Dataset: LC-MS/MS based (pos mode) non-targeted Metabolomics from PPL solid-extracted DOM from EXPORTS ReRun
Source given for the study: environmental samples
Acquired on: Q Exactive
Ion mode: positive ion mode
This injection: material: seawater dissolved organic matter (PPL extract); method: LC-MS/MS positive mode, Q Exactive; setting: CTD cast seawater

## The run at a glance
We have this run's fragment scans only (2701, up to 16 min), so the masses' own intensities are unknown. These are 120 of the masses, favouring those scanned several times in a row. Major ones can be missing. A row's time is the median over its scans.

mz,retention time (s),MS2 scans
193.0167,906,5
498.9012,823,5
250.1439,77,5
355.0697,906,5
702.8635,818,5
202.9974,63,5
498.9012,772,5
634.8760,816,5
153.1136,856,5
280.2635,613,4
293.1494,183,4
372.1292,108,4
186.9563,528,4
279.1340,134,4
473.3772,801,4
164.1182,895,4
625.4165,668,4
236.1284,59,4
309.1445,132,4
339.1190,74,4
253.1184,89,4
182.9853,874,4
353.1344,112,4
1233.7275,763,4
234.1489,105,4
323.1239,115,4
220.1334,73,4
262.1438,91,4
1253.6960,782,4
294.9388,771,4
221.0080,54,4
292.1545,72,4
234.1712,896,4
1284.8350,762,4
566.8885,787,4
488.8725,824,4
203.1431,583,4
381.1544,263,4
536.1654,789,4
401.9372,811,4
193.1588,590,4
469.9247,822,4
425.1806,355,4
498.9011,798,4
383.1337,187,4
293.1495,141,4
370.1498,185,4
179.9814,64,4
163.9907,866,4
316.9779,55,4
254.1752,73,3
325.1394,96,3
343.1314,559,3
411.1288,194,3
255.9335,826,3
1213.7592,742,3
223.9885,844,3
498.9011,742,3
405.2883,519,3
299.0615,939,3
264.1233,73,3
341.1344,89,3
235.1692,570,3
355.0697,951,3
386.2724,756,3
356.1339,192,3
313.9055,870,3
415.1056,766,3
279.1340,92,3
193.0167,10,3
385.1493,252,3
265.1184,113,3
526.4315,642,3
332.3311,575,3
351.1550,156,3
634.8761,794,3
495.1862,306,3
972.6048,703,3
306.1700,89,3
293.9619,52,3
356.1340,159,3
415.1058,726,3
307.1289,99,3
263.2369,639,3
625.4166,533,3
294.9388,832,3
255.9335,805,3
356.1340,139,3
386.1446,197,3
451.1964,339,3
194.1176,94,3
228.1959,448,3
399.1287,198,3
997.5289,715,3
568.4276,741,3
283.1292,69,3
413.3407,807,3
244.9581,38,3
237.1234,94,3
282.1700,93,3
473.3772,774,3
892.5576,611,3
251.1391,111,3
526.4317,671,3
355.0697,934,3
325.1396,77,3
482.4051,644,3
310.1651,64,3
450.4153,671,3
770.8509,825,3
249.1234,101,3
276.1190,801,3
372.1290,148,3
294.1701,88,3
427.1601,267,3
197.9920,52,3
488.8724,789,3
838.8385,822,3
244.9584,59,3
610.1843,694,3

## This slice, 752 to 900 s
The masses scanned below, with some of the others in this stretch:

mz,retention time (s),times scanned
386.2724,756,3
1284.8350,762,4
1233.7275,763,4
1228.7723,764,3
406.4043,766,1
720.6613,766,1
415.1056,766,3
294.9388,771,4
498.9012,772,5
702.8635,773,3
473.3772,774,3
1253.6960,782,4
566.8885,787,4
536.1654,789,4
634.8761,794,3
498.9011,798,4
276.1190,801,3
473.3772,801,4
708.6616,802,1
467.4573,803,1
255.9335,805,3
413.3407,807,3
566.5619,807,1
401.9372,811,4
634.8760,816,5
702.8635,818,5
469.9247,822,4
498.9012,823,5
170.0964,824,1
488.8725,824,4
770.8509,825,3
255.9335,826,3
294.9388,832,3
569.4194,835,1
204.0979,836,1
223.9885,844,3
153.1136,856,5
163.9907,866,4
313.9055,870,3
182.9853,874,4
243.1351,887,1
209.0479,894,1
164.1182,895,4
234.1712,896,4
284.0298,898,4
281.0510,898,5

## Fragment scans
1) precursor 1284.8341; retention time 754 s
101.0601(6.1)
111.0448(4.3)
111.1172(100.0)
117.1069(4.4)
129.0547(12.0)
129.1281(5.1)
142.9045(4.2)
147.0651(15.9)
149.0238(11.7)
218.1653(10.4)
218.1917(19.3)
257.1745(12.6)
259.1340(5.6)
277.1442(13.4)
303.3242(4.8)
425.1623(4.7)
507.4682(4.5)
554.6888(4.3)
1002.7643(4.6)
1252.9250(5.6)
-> Fragments with one fitting formula: 129.1281 C8H17O+, 129.0547 C6H9O3+, 111.1172 C8H15+, 101.0601 C5H9O2+. No formula scored well. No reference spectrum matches.

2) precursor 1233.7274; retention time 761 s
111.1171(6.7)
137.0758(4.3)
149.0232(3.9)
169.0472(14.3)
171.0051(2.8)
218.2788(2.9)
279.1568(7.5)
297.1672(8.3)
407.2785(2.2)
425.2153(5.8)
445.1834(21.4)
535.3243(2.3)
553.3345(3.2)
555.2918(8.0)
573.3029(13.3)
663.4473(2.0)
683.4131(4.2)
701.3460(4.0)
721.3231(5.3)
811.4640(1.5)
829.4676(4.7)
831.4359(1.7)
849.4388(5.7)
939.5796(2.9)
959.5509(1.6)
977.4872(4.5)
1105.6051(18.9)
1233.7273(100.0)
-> Fragments with one fitting formula: 111.1171 C8H15+. No formula scored well. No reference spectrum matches.

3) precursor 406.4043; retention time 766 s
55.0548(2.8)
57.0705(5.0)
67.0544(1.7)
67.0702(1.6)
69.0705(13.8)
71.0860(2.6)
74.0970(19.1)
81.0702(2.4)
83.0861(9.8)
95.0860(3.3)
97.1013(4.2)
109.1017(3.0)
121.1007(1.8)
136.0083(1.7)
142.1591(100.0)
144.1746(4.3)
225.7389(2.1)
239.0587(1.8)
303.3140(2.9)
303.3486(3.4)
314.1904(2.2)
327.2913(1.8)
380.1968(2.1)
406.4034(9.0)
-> Ion formula C27H52NO+; adduct and structure open. Confidence 0.97.
Candidates for C27H51NO [M+H]+, with the chance of each: N-nonyloctadeca-9,12-dienamide, CCCCCC=CCC=CCCCCCCCC(=O)NCCCCCCCCC, p=0.11 | not listed, p=0.89
Assigned peaks: 406.4034 precursor | 144.1746 C9H22N+ | 142.1591 C9H20N+ | 97.1013 C7H13+ | 83.0861 C6H11+ | 74.0970 C4H12N+ | 69.0705 C5H9+ | 57.0705 C4H9+

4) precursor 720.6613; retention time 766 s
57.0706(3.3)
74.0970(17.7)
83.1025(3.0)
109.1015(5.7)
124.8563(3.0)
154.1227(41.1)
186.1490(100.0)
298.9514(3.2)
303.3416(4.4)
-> Fragments with one fitting formula: 154.1227 C9H16NO+, 109.1015 C8H13+, 74.0970 C4H12N+. Formula candidates: C44H86N3O4+, score 0.29. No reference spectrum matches.

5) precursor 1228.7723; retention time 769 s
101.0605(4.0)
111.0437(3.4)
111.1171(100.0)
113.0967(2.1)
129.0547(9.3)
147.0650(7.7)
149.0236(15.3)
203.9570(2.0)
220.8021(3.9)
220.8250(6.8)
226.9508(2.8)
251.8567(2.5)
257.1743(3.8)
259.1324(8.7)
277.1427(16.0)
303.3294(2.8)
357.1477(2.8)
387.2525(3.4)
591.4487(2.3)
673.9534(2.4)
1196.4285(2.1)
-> Fragments with one fitting formula: 129.0547 C6H9O3+, 111.1171 C8H15+. No formula scored well. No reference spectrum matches.

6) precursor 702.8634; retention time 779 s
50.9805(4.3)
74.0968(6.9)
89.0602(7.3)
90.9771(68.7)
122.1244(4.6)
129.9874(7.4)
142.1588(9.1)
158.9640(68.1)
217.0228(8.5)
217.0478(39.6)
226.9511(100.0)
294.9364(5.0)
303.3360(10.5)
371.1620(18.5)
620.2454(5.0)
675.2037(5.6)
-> Fragments with one fitting formula: 89.0602 C4H9O2+, 74.0968 C4H12N+. No formula scored well. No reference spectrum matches.

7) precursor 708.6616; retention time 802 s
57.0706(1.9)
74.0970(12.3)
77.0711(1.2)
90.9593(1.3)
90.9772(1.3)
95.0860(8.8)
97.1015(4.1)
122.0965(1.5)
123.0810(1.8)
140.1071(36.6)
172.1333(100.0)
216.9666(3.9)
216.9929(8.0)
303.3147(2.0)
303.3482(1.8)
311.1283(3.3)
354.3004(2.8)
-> Fragments with one fitting formula: 172.1333 C9H18NO2+, 140.1071 C8H14NO+, 95.0860 C7H11+, 74.0970 C4H12N+. Formula candidates: C43H86N3O4+, score 0.34. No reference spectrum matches.

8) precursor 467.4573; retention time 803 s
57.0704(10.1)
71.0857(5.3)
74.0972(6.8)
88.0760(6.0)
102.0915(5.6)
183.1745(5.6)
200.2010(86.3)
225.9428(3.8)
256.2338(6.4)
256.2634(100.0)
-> Fragments with one fitting formula: 102.0915 C5H12NO+, 88.0760 C4H10NO+, 71.0857 C5H11+, 57.0704 C4H9+. No formula scored well. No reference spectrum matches.

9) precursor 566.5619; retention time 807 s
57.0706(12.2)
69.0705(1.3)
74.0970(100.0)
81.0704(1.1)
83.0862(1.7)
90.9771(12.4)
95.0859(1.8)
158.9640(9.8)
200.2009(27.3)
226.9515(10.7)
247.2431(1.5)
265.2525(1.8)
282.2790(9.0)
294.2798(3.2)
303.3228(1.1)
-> Fragments with one fitting formula: 74.0970 C4H12N+. Formula candidates: C35H72N3O2+, score 0.14. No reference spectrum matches.

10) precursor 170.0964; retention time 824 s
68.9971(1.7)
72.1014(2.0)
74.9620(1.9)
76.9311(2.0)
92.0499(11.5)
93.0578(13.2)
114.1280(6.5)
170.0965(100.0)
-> Ion formula C12H12N+; adduct and structure open. This scan alone may not settle the call. Confidence 0.98.
Assigned peaks: 170.0965 precursor | 93.0578 C6H7N+• | 92.0499 C6H6N+

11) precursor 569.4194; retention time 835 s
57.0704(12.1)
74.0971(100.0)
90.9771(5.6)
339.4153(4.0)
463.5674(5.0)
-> Fragments with one fitting formula: 74.0971 C4H12N+, 57.0704 C4H9+. No formula scored well. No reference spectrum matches.

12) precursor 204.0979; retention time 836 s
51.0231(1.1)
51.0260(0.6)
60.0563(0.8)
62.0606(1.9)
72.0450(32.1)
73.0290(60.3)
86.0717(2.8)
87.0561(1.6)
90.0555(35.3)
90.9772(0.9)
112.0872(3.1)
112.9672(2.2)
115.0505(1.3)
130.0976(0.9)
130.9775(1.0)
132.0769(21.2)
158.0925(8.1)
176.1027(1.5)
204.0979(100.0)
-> Ion formula probably C7H14N3O4+. Confidence 0.82.
Assigned peaks: 204.0979 precursor | 158.0925 C6H12N3O2+ | 132.0769 C4H10N3O2+ | 112.0872 C5H10N3+ | 90.0555 C3H8NO2+ | 86.0717 C3H8N3+ | 73.0290 C3H5O2+ | 72.0450 C3H6NO+

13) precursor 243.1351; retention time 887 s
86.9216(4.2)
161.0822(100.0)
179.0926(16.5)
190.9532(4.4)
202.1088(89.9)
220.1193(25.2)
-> Ion formula C12H15N6+; adduct and structure open. Another ion of the same compound would help confirm this. Confidence 0.98.
Assigned peaks: 202.1088 C10H12N5+ | 161.0822 C8H9N4+

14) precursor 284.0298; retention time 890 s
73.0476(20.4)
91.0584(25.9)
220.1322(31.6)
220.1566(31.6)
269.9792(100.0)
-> Likely inorganic or metal-containing ion. This scan alone may not settle the call. Confidence 0.77.

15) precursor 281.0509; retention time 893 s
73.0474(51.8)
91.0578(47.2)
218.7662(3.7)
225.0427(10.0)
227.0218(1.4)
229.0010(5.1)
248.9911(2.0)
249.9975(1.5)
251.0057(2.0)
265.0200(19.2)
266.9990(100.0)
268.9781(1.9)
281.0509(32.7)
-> Likely siloxane background ion. Confidence 0.95.

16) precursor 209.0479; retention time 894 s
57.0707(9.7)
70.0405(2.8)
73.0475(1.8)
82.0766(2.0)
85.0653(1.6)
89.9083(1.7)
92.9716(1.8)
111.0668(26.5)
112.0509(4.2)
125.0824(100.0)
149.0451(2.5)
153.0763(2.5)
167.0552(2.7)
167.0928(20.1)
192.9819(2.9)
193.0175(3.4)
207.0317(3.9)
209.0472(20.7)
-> Fragments with one fitting formula: 111.0668 C4H7N4+. No formula scored well. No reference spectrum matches.

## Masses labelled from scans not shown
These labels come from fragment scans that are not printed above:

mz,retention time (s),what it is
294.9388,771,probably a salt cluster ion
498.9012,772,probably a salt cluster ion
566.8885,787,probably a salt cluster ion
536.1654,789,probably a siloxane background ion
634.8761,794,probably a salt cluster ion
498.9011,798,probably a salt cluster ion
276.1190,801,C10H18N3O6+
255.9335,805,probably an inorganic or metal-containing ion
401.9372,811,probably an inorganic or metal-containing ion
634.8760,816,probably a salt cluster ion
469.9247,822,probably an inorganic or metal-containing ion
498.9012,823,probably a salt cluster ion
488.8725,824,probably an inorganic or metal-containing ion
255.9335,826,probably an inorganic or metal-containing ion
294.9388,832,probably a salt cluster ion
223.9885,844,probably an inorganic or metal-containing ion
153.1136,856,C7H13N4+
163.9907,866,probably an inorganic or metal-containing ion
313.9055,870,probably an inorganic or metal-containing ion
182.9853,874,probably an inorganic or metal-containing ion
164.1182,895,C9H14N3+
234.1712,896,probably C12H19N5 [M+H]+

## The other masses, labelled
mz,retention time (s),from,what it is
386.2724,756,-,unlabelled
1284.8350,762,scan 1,unlabelled
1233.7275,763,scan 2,unlabelled
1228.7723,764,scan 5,unlabelled
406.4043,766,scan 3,C27H52NO+
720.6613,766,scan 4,unlabelled
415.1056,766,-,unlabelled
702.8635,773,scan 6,unlabelled
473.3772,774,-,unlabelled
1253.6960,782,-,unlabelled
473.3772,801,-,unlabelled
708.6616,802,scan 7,unlabelled
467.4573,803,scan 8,unlabelled
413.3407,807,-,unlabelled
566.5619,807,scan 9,unlabelled
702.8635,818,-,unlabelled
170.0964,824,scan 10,probably C12H12N+
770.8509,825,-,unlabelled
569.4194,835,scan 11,unlabelled
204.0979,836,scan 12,tentatively C7H14N3O4+
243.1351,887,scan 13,probably C12H15N6+
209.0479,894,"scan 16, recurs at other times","unlabelled (perhaps background, or a peak's tail)"
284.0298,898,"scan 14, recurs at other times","probably an inorganic or metal-containing ion (perhaps background, or a peak's tail)"
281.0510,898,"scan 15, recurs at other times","probably a siloxane background ion (perhaps background, or a peak's tail)"